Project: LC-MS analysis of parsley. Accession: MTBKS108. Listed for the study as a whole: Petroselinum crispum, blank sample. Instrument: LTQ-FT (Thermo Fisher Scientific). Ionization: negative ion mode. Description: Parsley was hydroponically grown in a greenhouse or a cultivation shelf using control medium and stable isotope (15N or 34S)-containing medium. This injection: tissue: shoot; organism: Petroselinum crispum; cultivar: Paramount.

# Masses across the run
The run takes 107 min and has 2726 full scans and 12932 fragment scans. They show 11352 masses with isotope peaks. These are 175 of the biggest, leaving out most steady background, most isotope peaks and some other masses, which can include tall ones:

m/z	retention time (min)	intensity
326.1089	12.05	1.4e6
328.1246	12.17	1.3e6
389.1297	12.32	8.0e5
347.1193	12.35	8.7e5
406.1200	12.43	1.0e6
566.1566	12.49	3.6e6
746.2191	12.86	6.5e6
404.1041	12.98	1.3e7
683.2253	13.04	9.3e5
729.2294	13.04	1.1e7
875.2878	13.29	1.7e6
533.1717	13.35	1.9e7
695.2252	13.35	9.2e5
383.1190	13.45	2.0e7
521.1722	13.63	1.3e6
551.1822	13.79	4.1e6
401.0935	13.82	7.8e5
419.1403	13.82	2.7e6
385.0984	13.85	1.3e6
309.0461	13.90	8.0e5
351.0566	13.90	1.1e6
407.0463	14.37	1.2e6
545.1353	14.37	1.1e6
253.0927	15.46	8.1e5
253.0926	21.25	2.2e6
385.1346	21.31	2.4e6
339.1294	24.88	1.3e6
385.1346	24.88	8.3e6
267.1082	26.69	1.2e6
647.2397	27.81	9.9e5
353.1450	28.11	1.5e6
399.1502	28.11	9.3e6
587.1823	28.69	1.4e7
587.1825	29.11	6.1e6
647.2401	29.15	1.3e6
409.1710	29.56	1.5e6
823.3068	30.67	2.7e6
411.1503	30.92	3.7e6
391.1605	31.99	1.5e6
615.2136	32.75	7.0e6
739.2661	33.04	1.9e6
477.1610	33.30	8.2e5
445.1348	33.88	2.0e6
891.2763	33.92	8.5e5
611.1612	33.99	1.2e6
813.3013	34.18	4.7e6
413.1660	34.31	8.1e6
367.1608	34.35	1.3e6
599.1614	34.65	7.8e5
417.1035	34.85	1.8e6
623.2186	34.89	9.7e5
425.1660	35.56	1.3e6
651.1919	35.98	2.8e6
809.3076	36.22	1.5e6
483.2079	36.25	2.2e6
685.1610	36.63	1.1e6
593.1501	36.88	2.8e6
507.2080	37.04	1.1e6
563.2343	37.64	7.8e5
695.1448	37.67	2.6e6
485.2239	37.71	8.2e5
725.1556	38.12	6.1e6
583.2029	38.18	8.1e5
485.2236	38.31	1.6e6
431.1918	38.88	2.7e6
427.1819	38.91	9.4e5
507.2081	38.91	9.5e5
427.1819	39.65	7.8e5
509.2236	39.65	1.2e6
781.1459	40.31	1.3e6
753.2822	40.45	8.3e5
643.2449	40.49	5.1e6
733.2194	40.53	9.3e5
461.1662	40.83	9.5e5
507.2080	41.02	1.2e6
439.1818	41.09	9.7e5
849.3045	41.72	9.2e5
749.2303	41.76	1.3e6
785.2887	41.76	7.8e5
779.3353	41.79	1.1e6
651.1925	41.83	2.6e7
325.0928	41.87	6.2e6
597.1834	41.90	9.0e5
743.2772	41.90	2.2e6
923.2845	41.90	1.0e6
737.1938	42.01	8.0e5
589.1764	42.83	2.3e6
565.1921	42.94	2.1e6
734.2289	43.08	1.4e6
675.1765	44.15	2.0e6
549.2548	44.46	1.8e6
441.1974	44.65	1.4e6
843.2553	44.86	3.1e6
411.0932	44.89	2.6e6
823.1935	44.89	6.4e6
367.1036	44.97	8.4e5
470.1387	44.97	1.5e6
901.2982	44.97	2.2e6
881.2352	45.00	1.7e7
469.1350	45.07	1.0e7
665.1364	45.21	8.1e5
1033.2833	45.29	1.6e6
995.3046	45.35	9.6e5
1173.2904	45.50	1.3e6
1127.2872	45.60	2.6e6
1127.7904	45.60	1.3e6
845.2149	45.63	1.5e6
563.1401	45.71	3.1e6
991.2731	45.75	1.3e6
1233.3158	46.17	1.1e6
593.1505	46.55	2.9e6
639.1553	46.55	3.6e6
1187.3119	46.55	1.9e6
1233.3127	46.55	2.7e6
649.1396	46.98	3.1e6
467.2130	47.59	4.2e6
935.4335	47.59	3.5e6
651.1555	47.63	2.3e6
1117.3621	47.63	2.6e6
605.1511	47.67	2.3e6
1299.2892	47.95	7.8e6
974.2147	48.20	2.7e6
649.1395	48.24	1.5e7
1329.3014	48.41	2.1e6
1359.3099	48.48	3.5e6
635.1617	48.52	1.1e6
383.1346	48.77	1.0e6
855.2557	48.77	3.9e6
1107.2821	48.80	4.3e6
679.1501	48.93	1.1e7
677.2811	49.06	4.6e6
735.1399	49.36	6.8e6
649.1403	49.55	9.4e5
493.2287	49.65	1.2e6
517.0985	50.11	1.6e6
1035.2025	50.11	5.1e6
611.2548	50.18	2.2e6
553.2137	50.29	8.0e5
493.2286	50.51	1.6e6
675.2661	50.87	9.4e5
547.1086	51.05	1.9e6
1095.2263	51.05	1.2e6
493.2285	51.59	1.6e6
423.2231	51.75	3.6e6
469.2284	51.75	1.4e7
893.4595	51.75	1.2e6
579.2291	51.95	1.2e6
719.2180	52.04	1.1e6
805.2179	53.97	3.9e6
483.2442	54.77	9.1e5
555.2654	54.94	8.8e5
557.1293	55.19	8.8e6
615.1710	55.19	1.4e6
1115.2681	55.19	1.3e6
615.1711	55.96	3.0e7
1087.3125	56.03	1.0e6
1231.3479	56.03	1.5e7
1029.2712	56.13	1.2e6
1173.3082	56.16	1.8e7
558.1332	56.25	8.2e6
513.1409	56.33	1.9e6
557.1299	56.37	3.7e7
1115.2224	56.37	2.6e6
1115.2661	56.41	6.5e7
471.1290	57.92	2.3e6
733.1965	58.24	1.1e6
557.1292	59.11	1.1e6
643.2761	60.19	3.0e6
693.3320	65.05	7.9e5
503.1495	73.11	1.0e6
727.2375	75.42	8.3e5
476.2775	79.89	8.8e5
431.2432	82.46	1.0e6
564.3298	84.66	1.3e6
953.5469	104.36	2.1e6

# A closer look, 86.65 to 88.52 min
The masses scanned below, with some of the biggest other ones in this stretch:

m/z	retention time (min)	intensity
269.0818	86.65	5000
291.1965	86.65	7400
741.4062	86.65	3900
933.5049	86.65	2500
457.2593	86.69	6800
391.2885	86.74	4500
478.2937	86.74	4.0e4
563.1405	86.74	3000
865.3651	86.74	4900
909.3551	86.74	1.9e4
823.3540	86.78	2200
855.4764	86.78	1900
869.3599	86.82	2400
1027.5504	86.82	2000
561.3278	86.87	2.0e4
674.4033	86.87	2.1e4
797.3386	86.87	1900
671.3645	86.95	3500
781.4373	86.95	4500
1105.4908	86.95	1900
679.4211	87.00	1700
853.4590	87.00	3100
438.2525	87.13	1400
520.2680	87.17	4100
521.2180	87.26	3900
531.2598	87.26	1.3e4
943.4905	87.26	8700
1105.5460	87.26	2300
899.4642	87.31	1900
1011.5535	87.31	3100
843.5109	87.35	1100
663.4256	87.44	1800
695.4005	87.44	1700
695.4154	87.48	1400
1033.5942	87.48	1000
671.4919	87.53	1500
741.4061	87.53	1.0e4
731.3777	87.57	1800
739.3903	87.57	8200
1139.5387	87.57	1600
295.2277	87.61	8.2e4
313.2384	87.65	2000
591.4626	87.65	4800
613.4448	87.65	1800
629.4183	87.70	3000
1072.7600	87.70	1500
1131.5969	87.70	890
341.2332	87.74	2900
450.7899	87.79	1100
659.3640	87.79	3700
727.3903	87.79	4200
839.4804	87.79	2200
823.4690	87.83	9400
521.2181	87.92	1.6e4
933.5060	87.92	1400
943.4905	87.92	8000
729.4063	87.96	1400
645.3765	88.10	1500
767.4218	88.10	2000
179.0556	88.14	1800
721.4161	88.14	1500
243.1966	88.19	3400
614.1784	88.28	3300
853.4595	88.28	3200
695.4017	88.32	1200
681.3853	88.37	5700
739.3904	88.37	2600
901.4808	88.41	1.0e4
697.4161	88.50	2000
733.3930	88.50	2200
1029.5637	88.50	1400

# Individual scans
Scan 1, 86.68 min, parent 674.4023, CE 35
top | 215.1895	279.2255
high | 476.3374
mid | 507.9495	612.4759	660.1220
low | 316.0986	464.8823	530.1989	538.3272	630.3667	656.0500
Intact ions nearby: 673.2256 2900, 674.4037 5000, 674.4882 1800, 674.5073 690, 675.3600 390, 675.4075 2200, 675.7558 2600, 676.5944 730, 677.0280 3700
Formula candidates: C34H61NO10P- 0.78. The first would be C34H62NO10P as [M-H]-.

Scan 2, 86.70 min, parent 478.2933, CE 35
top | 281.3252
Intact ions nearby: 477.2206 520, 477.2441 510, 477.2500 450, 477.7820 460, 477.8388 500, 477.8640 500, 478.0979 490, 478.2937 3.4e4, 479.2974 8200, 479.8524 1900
Best ion formula, uncertain: C23H45NO7P-. Some main peaks are unassigned, so the spectrum may be mixed.

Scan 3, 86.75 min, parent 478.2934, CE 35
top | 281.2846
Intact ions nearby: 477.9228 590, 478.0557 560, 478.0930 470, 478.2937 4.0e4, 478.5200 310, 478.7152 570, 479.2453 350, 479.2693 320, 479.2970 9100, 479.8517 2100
A weak lead: LPE 18:1, C23H46NO7P, [M-H]-. A better scan would help confirm this.
Annotated peaks:
  281.2846 C19H37O-

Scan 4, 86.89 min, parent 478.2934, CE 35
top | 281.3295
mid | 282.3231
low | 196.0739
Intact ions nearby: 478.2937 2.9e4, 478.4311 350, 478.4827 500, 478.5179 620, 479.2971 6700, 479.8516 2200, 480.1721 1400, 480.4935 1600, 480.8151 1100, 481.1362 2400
Best ion formula, uncertain: C23H45NO7P-. A better scan would help confirm this.

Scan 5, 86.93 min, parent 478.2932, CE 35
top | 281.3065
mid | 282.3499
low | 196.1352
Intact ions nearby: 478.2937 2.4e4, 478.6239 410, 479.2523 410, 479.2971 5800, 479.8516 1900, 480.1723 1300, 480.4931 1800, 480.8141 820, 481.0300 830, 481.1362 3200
Best ion formula, uncertain: C23H45NO7P-. A better scan would help confirm this.

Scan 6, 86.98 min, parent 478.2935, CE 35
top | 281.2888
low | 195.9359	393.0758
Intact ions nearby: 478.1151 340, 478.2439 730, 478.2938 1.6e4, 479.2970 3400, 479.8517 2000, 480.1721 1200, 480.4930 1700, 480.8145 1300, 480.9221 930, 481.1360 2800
Best ion formula, uncertain: C23H45NO7P-. A better scan would help confirm this.

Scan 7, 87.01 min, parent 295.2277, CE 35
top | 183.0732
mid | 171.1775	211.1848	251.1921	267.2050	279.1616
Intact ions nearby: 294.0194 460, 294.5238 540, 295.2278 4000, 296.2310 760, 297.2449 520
Best ion formula, uncertain: C18H31O3-. Some main peaks are unassigned, so the spectrum may be mixed.

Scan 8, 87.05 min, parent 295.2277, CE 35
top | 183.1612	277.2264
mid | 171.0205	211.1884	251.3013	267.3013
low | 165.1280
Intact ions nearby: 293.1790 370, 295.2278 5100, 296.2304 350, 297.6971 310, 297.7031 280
Best ion formula, uncertain: C18H31O3-. Some main peaks are unassigned, so the spectrum may be mixed.

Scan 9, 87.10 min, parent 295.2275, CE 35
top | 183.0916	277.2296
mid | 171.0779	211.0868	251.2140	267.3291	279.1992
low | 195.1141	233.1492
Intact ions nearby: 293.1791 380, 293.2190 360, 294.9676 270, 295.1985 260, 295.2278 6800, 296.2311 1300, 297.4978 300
Best ion formula, uncertain: C18H31O3-. Some main peaks are unassigned, so the spectrum may be mixed.

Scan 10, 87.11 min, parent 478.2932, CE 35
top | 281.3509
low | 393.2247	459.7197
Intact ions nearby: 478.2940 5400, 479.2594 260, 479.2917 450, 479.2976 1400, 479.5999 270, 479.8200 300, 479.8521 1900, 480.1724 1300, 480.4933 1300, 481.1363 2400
Best ion formula, uncertain: C23H45NO7P-. Some main peaks are unassigned, so the spectrum may be mixed.

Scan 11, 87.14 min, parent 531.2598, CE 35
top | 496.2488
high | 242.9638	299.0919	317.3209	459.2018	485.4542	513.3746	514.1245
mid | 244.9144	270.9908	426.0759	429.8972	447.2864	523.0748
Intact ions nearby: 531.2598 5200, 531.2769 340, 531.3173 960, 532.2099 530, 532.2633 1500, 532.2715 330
Best ion formula, uncertain: C29H39O9-. Some main peaks are unassigned, so the spectrum may be mixed.

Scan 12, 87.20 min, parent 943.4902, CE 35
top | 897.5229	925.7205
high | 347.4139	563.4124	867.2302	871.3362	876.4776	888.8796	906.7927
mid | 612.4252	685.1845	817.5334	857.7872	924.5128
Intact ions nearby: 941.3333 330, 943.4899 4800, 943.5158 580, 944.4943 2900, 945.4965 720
Best ion formula, uncertain: C47H75O19-. A better scan would help confirm this. Some main peaks are unassigned, so the spectrum may be mixed.

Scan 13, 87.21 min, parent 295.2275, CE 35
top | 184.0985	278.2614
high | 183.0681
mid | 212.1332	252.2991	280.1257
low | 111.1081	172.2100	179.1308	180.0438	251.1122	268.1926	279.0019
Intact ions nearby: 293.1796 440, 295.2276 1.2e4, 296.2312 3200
Best ion formula, uncertain: C18H31O3-. Some main peaks are unassigned, so the spectrum may be mixed.

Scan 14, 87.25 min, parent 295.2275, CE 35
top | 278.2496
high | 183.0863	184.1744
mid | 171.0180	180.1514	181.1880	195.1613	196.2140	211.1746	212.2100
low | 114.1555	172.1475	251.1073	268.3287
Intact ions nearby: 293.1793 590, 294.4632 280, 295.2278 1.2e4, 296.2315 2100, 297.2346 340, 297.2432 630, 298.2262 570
Best ion formula, uncertain: C18H31O3-. Some main peaks are unassigned, so the spectrum may be mixed.

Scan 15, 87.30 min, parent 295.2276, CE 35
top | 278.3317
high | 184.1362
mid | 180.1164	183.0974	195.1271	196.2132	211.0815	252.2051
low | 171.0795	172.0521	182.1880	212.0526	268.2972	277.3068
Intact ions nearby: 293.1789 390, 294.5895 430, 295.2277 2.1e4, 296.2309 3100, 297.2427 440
Best ion formula, uncertain: C18H31O3-. A better scan would help confirm this. Some main peaks are unassigned, so the spectrum may be mixed.

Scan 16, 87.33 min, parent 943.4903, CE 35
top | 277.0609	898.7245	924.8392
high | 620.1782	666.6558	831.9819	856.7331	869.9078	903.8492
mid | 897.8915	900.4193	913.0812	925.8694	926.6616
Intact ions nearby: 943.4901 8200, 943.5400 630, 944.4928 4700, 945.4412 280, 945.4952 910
Best ion formula, uncertain: C47H75O19-. A better scan would help confirm this. Some main peaks are unassigned, so the spectrum may be mixed.

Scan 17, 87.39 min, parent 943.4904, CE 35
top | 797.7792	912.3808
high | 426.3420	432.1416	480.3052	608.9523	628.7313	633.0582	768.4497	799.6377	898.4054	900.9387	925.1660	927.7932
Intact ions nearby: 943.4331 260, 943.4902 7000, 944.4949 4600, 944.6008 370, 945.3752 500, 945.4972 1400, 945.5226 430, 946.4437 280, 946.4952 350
Best ion formula, uncertain: C47H75O19-. A better scan would help confirm this. Some main peaks are unassigned, so the spectrum may be mixed.

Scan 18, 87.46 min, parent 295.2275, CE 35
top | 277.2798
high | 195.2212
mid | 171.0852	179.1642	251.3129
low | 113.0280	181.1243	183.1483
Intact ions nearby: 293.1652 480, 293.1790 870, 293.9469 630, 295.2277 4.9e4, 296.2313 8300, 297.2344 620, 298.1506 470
Best ion formula, uncertain: C18H31O3-. A better scan would help confirm this. Some main peaks are unassigned, so the spectrum may be mixed.

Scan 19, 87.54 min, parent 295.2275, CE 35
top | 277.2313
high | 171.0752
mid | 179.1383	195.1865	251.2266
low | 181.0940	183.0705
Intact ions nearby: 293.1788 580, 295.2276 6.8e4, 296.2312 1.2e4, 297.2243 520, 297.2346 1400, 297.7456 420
Best ion formula, uncertain: C18H31O3-. Some main peaks are unassigned, so the spectrum may be mixed.

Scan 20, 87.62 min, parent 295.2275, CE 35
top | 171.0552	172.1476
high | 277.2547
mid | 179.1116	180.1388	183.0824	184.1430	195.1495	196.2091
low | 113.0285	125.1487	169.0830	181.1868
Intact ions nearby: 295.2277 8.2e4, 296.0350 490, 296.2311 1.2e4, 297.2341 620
Best ion formula, uncertain: C18H31O3-. Some main peaks are unassigned, so the spectrum may be mixed.

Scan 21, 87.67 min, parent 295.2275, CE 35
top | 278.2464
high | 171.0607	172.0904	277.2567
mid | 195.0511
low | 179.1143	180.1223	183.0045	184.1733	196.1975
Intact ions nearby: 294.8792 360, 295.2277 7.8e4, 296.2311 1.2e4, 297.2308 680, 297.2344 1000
Best ion formula, uncertain: C18H31O3-. A better scan would help confirm this. Some main peaks are unassigned, so the spectrum may be mixed.

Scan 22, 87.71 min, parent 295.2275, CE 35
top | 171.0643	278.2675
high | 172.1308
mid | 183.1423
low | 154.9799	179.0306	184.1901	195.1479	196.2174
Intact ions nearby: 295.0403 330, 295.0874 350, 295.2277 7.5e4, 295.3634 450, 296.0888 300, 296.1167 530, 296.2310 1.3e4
Best ion formula, uncertain: C18H31O3-. Some main peaks are unassigned, so the spectrum may be mixed.

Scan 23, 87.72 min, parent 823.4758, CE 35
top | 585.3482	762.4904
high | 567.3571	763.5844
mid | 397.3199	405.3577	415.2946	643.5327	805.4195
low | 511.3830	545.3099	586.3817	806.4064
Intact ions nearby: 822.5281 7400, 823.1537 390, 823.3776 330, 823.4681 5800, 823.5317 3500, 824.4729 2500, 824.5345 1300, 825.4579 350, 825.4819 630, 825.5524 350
Best ion formula, uncertain: C42H71F3O10P-. This ion alone may not settle the call.

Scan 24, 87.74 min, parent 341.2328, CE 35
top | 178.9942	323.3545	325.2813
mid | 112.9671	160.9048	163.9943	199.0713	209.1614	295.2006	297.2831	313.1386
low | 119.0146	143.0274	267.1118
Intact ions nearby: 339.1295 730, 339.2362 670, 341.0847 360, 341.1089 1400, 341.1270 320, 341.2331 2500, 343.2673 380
Best ion formula, uncertain: C19H33O5-. Some main peaks are unassigned, so the spectrum may be mixed.

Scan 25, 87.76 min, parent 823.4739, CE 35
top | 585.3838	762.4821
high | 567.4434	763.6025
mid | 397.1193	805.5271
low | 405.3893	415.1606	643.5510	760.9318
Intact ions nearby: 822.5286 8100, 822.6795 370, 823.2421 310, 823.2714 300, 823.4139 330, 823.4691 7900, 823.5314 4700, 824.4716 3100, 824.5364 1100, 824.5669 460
Likely CCCCCC=CCC=CCCCCCCCC(=O)OCC(COP(=O)(O)OC)OC(=O)CCCCCCCC=CCC=CCCCCC or a close isomer (C40H71O8P, [M+CF3COO]-). Likely class: Glycerophospholipids. This ion alone may not settle the call.
Annotated peaks:
  762.4821 C41H70F3O7P-•

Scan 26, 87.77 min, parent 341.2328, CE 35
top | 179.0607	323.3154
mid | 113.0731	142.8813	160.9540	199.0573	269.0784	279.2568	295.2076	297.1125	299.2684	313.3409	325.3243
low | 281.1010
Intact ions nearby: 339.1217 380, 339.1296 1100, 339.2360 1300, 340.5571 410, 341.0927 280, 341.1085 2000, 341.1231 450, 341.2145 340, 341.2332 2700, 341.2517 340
Best ion formula, uncertain: C19H33O5-. Some main peaks are unassigned, so the spectrum may be mixed. The spectrum may be mixed.

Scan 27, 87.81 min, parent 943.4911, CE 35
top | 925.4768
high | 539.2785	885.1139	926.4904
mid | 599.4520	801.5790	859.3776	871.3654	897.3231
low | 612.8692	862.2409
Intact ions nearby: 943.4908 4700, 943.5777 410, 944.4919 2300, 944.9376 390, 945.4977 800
Best ion formula, uncertain: C47H75O19-.
Annotated peaks:
  599.4520 C34H63O8-
  925.4768 C47H73O18-
  926.4904 C47H74O18-•

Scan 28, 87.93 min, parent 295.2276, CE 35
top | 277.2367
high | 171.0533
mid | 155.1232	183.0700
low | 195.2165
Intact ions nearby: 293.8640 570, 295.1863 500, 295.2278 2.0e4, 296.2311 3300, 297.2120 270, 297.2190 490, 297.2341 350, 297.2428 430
Best ion formula, uncertain: C18H31O3-. Some main peaks are unassigned, so the spectrum may be mixed.

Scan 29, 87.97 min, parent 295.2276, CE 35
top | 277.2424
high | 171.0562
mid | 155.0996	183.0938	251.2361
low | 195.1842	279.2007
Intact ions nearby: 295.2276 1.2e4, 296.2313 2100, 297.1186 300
Best ion formula, uncertain: C18H31O3-. A better scan would help confirm this. Some main peaks are unassigned, so the spectrum may be mixed.

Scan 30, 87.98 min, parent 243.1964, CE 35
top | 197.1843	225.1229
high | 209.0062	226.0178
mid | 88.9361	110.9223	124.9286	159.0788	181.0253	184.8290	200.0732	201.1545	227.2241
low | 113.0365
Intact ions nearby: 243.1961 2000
Best ion formula, uncertain: C14H27O3-. Some main peaks are unassigned, so the spectrum may be mixed.

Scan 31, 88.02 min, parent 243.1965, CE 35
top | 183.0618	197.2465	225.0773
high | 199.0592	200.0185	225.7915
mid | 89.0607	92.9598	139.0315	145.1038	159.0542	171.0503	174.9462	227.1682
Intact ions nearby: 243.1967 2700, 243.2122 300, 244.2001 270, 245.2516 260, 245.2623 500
Best ion formula, uncertain: C14H27O3-. Some main peaks are unassigned, so the spectrum may be mixed.

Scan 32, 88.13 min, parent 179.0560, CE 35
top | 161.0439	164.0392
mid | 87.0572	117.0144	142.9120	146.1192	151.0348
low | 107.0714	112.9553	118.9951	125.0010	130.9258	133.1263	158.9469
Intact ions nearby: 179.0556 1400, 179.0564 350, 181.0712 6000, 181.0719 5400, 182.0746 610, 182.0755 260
C6H11O6-; most likely C6H12O6 as [M-H]-. No structure assigned.

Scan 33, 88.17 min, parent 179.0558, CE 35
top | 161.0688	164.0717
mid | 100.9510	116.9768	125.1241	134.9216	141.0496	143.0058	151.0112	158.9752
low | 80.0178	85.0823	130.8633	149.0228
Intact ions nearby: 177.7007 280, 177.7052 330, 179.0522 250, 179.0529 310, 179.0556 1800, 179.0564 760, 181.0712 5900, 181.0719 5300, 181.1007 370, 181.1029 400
Best ion formula, uncertain: C6H11O6-. A better scan would help confirm this. Some main peaks are unassigned, so the spectrum may be mixed.

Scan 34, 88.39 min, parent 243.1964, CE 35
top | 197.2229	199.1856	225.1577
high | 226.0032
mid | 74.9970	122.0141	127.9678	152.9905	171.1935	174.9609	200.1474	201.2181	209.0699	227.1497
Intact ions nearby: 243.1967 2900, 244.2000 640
Best ion formula, uncertain: C14H27O3-. Some main peaks are unassigned, so the spectrum may be mixed.

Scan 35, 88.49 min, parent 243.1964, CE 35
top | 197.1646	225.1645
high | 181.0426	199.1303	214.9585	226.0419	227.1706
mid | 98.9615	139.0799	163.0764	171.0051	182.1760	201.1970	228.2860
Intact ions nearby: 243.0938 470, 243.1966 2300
Best ion formula, uncertain: C14H27O3-. Some main peaks are unassigned, so the spectrum may be mixed.

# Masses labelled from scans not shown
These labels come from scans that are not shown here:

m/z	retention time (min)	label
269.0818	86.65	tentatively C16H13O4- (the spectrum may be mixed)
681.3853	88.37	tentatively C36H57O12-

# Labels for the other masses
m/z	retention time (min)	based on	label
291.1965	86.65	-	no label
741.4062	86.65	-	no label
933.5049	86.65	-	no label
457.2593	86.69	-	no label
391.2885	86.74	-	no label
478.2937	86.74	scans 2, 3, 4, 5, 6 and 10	tentatively LPE 18:1, C23H46NO7P [M-H]-
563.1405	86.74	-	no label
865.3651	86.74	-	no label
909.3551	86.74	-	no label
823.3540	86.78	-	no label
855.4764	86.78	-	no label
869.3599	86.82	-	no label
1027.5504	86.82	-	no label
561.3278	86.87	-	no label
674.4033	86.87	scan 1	no label
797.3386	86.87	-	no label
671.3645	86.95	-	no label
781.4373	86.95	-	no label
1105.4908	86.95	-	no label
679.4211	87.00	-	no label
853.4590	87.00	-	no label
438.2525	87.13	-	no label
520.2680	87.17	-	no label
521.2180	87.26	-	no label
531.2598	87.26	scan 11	tentatively C29H39O9- (the spectrum may be mixed)
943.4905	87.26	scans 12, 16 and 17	tentatively C47H75O19- (the spectrum may be mixed)
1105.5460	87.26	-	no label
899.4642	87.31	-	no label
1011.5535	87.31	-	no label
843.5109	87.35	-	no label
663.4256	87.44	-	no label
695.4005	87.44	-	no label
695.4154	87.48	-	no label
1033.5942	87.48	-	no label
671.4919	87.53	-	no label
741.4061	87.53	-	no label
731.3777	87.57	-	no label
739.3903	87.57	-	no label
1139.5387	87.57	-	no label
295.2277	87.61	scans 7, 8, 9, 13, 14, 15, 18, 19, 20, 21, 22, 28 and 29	tentatively C18H31O3- (the spectrum may be mixed)
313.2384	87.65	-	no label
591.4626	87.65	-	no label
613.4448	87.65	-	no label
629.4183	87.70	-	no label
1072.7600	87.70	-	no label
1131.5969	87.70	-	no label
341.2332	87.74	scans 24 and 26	tentatively C19H33O5- (the spectrum may be mixed)
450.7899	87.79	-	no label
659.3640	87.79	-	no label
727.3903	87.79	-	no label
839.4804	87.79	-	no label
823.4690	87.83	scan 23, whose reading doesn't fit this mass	no label
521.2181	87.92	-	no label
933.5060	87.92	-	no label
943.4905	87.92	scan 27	tentatively C47H75O19-
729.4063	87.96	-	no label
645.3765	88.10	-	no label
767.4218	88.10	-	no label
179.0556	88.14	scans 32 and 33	probably C6H12O6 [M-H]-
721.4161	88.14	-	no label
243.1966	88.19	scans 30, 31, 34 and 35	tentatively C14H27O3- (the spectrum may be mixed)
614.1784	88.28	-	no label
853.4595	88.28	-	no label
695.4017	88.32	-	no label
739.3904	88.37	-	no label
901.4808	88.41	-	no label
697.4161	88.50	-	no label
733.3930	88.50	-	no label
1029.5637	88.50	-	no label